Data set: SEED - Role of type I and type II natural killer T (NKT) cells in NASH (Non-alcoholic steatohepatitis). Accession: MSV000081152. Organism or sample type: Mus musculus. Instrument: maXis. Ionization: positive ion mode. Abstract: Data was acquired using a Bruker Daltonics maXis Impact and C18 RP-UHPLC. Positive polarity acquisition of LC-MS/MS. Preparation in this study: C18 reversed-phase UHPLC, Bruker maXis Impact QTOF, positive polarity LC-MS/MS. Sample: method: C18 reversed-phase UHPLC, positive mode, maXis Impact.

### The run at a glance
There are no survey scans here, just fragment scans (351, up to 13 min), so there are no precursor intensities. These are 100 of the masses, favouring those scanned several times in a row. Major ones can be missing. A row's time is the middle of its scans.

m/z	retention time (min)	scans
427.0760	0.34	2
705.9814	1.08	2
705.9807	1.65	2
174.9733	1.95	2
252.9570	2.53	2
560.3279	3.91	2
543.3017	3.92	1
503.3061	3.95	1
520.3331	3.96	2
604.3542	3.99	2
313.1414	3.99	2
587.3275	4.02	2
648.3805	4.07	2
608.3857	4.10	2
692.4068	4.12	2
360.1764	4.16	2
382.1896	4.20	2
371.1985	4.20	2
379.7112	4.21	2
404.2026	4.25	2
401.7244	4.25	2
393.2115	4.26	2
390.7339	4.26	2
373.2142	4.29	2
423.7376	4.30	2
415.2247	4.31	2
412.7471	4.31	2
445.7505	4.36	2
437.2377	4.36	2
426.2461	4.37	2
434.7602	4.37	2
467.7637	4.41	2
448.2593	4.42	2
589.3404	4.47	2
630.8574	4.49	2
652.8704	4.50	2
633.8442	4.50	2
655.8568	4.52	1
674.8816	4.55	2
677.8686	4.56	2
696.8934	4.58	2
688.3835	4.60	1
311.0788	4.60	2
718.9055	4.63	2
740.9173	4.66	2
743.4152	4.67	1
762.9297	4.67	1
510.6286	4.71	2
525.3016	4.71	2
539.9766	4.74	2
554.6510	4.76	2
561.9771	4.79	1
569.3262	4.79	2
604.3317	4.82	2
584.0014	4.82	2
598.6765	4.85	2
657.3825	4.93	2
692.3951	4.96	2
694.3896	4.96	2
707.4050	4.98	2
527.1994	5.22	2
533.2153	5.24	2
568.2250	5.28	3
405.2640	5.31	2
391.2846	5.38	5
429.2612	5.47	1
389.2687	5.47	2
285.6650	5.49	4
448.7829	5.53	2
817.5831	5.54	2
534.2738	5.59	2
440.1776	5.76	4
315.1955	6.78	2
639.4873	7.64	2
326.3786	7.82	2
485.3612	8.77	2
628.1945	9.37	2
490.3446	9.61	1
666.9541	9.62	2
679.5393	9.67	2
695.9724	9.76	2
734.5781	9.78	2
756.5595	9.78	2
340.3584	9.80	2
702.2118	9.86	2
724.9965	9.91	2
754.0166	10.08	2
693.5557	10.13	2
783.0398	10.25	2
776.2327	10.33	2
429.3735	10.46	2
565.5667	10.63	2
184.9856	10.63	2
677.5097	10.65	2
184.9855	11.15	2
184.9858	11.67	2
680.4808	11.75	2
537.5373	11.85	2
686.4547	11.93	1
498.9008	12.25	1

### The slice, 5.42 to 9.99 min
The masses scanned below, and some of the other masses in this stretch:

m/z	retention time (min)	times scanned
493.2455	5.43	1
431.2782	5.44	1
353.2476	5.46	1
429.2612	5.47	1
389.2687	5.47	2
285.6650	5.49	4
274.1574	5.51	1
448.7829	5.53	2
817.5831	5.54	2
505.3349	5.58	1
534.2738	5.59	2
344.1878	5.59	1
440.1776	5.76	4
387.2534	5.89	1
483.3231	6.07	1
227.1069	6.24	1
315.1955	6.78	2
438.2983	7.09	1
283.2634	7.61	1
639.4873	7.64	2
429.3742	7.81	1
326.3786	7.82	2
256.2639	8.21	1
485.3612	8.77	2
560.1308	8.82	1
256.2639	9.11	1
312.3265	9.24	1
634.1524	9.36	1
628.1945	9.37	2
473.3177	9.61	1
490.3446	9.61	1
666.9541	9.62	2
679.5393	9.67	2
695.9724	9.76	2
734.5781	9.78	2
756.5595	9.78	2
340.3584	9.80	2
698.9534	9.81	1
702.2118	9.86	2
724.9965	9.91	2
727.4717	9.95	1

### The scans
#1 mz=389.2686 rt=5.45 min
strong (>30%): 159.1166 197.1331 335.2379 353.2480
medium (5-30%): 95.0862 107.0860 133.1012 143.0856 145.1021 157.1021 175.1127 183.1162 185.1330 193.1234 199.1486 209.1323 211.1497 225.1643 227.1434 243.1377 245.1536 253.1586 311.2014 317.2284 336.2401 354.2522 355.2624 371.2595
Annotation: C24H40O6, seen as [M+H-2H2O]+. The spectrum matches 3alpha,6beta,7beta,12alpha-Tetrahydroxy-5beta-cholan-24-oic Acid, CC(CCC(=O)O)C1CCC2C3C(O)C(O)C4CC(O)CCC4(C)C3CC(O)C12C (MSI level 2).
Peaks: 95.0862 C7H11+ | 107.0860 C8H11+ | 133.1012 C10H13+ | 143.0856 C11H11+ | 145.1021 C11H13+ | 157.1021 C12H13+ | 159.1166 C12H15+ | 175.1127 C12H15O+ | 183.1162 C14H15+ | 185.1330 C14H17+ | 197.1331 C15H17+ | 199.1486 C15H19+ | 209.1323 C16H17+ | 211.1497 C16H19+ | 225.1643 C17H21+ | 227.1434 C16H19O+ | 243.1377 C16H19O2+ | 245.1536 C16H21O2+ | 317.2284 C24H29+ | 335.2379 C24H31O+ | 353.2480 C24H33O2+ | 371.2595 C24H35O3+

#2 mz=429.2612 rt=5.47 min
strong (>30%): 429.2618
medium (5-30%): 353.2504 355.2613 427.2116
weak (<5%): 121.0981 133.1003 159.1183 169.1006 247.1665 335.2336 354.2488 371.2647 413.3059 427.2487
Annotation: Composition C24H38NaO5+; not identified further.
Peaks: 133.1003 C10H13+ | 169.1006 C13H13+ | 247.1665 C14H24NaO2+ | 335.2336 C22H32NaO+ | 353.2504 C24H33O2+ | 355.2613 C22H36NaO2+ | 429.2618 precursor

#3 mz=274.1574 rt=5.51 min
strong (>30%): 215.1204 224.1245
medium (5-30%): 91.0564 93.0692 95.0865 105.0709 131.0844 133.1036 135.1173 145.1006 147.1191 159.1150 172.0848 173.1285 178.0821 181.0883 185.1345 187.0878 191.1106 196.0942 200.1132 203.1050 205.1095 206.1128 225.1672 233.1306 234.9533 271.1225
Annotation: Low-mass fragments fit 135.1173 C10H15+, 105.0709 C8H9+, 95.0865 C7H11+. Formula: undetermined. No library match.

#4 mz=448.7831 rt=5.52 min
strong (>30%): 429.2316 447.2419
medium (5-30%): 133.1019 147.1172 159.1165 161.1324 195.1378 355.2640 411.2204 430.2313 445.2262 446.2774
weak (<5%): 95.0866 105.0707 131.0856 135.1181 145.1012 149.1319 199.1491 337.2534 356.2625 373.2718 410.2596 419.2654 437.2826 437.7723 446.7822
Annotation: Low-mass fragments fit 161.1324 C12H17+, 159.1165 C12H15+, 147.1172 C11H15+, 133.1019 C10H13+. Formula: undetermined. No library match.

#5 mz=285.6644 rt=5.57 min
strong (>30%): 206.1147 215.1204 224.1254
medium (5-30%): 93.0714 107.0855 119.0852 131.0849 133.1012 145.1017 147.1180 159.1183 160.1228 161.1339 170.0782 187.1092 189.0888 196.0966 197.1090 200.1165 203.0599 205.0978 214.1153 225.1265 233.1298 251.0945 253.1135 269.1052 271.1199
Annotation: Formula: undetermined. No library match.

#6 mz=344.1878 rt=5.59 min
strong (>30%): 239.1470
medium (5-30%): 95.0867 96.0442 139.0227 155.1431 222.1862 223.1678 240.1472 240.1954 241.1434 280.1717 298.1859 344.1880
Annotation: Tentative composition C17H30NO4S+.
Peaks: 95.0867 C7H11+ | 96.0442 C5H6NO+ | 155.1431 C10H19O+ | 222.1862 C14H24NO+ | 239.1470 C14H23OS+ | 240.1954 C14H26NO2+ | 241.1434 C13H21O4+ | 280.1717 C16H26NOS+ | 298.1859 C16H28NO2S+ | 344.1880 precursor

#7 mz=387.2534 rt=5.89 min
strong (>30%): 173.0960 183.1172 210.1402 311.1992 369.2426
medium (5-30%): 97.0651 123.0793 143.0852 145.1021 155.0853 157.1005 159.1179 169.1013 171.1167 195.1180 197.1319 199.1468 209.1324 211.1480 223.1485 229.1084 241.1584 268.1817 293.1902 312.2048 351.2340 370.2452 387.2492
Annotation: Composition C24H35O4+; not identified further.
Peaks: 97.0651 C6H9O+ | 143.0852 C11H11+ | 145.1021 C11H13+ | 155.0853 C12H11+ | 157.1005 C12H13+ | 159.1179 C12H15+ | 169.1013 C13H13+ | 171.1167 C13H15+ | 173.0960 C12H13O+ | 183.1172 C14H15+ | 195.1180 C15H15+ | 197.1319 C15H17+ | 209.1324 C16H17+ | 210.1402 C16H18+• | 211.1480 C16H19+ | 223.1485 C17H19+ | 241.1584 C17H21O+ | 268.1817 C19H24O+• | 293.1902 C21H25O+ | 311.1992 C21H27O2+ | 351.2340 C24H31O2+ | 369.2426 C24H33O3+ | 387.2492 precursor

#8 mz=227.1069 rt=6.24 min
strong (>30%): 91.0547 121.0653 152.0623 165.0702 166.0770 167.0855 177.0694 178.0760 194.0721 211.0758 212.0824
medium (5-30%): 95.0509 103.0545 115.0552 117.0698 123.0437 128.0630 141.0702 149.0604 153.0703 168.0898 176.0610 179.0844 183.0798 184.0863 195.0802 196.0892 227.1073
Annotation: Tentatively Pinosylvin methyl ether, COc1cc(O)cc(C=Cc2ccccc2)c1 (C15H14O2, [M+H]+).
Ranked candidates for C15H14O2 [M+H]+: 0.62 Pinosylvin methyl ether, COc1cc(O)cc(C=Cc2ccccc2)c1 | 0.06 5-methoxy-2-[(E)-2-phenylethenyl]phenol, COc1ccc(C=Cc2ccccc2)c(O)c1 | 0.32 none of these
Peaks: 91.0547 C7H7+ | 103.0545 C8H7+ | 115.0552 C9H7+ | 117.0698 C9H9+ | 121.0653 C8H9O+ | 123.0437 C7H7O2+ | 128.0630 C10H8+• | 141.0702 C11H9+ | 149.0604 C9H9O2+ | 152.0623 C12H8+• | 153.0703 C12H9+ | 165.0702 C13H9+ | 166.0770 C13H10+• | 167.0855 C13H11+ | 176.0610 C14H8+• | 177.0694 C14H9+ | 183.0798 C13H11O+ | 194.0721 C14H10O+• | 195.0802 C14H11O+ | 196.0892 C14H12O+• | 211.0758 C14H11O2+ | 212.0824 C14H12O2+• | 227.1073 precursor

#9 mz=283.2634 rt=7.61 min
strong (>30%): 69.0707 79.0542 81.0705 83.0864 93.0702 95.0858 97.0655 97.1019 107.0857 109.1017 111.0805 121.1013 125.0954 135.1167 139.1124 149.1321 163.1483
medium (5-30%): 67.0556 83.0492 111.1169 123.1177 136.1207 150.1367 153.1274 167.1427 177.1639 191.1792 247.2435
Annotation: Likely formula C18H34O2 ([M+H]+, ion C18H35O2+).
Peaks: 69.0707 C5H9+ | 79.0542 C6H7+ | 81.0705 C6H9+ | 83.0492 C5H7O+ | 83.0864 C6H11+ | 93.0702 C7H9+ | 95.0858 C7H11+ | 97.0655 C6H9O+ | 97.1019 C7H13+ | 107.0857 C8H11+ | 109.1017 C8H13+ | 111.0805 C7H11O+ | 111.1169 C8H15+ | 121.1013 C9H13+ | 123.1177 C9H15+ | 125.0954 C8H13O+ | 135.1167 C10H15+ | 139.1124 C9H15O+ | 149.1321 C11H17+ | 153.1274 C10H17O+ | 167.1427 C11H19O+ | 247.2435 C18H31+

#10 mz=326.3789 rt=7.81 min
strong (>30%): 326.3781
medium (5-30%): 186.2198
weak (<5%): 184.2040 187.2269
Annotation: Composition C22H48N+; not identified further. A better scan would help confirm this.

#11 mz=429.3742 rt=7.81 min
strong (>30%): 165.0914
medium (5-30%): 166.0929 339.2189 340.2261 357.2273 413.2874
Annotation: Ranked ion formulas (unconfirmed): C29H49O2+ 0.21. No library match.

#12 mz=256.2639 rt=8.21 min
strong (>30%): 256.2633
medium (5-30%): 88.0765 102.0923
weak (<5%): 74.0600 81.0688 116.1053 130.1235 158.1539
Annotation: [M+H]+ of C16H33NO; probably amylamine-C11:0, CCCCCCCCCCC(=O)NCCCCC or a near isomer.
Peaks: 74.0600 C3H8NO+ | 88.0765 C4H10NO+ | 102.0923 C5H12NO+ | 130.1235 C7H16NO+ | 158.1539 C9H20NO+ | 256.2633 precursor

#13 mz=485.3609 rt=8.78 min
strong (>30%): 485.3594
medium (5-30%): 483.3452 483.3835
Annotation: Tentative composition C29H50NaO4+. Another ion of the same compound would help confirm this.

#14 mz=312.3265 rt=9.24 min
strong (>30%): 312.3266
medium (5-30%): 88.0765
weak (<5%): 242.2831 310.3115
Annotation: Likely formula C20H41NO ([M+H]+, ion C20H42NO+).
Ranked candidates for C20H41NO [M+H]+: 0.15 N-hexadecylbutanamide, CCCCCCCCCCCCCCCCNC(=O)CCC | 0.06 N-hexadecyl-2-methylpropanamide, CCCCCCCCCCCCCCCCNC(=O)C(C)C | 0.04 4-hexadecylmorpholine, CCCCCCCCCCCCCCCCN1CCOCC1 | 0.75 none of these
Peaks: 88.0765 C4H10NO+ | 242.2831 C16H36N+ | 312.3266 precursor

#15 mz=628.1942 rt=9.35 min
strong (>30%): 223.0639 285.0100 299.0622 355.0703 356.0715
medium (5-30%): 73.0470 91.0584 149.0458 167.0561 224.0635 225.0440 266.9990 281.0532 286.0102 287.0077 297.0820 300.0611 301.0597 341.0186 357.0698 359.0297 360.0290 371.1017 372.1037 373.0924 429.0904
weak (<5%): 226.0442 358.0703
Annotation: Reads as siloxane background ion.

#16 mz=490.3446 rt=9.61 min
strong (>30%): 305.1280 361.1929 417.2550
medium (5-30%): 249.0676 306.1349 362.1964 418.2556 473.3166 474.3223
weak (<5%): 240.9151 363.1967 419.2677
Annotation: Composition C29H49NO3P+; not identified further. Another ion of the same compound would help confirm this.
Peaks: 249.0676 C13H14O3P+ | 361.1929 C21H30O3P+ | 417.2550 C25H38O3P+ | 473.3166 C29H46O3P+

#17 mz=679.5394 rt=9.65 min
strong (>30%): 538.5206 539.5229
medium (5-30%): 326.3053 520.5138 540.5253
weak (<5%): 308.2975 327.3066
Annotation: Tentatively the lipid PE-Cer 34:0;O3 (C36H75N2O7P, [M+H]+).
Peaks: 326.3053 C20H40NO2+ | 538.5206 C34H68NO3+

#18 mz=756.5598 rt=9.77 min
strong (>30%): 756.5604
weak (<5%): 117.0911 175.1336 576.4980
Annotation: Tentative composition C40H79NNaO10+.
Peaks: 117.0911 C6H13O2+ | 175.1336 C9H19O3+ | 576.4980 C34H67NNaO4+ | 756.5604 precursor

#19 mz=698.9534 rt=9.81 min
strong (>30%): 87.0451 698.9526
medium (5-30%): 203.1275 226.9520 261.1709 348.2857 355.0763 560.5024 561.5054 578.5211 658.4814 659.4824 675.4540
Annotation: Reads as siloxane background ion. A better scan would help confirm this.

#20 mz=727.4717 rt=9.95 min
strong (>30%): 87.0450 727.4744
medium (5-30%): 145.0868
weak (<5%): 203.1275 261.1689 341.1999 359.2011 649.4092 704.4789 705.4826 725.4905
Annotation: Low-mass fragments fit 145.0868 C7H13O3+, 87.0450 C4H7O2+. Formula: undetermined. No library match.

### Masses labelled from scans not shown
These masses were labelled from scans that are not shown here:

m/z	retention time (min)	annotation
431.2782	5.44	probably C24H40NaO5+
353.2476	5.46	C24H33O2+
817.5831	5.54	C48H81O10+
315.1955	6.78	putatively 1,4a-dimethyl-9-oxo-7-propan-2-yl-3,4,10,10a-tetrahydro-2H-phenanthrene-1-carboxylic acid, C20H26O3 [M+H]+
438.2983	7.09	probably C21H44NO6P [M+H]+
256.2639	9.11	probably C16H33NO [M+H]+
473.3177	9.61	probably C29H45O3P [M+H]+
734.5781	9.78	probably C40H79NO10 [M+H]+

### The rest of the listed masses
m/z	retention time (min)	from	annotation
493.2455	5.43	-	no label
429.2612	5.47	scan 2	C24H38NaO5+
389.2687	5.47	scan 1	putatively 3alpha,6beta,7beta,12alpha-Tetrahydroxy-5beta-cholan-24-oic Acid, C24H40O6 [M+H-2H2O]+
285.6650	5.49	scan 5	no label
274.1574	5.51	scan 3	no label
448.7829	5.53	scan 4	no label
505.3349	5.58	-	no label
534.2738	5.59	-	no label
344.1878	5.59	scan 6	tentatively C17H30NO4S+
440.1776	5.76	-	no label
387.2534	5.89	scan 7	C24H35O4+
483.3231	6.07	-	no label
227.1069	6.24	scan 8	tentatively Pinosylvin methyl ether, C15H14O2 [M+H]+
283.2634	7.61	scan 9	probably C18H34O2 [M+H]+
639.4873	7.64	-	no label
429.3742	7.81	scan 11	no label
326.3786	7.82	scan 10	probably C22H48N+
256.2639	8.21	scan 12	likely amylamine-C11:0 or an isomer, C16H33NO [M+H]+
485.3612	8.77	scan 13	tentatively C29H50NaO4+
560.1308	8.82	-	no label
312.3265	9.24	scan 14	probably C20H41NO [M+H]+
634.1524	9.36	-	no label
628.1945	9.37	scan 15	probably a siloxane background ion
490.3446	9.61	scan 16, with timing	probably [M+NH4]+ of the molecule that gives 473.3177 (C29H45O3P)
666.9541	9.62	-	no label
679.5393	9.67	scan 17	tentatively PE-Cer 34:0;O3, C36H75N2O7P [M+H]+
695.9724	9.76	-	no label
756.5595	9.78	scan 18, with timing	probably [M+Na]+ of the molecule that gives 734.5781 (C40H79NO10)
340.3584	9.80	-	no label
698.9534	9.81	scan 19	probably a siloxane background ion
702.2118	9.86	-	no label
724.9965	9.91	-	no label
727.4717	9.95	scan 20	no label

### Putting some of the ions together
- At 9.61 min, 2 masses probably come from one molecule, C29H45O3P: 473.3177 [M+H]+ and 490.3446 [M+NH4]+.
- At 9.78 min, 2 masses probably come from one molecule, C40H79NO10: 734.5781 [M+H]+ and 756.5595 [M+Na]+.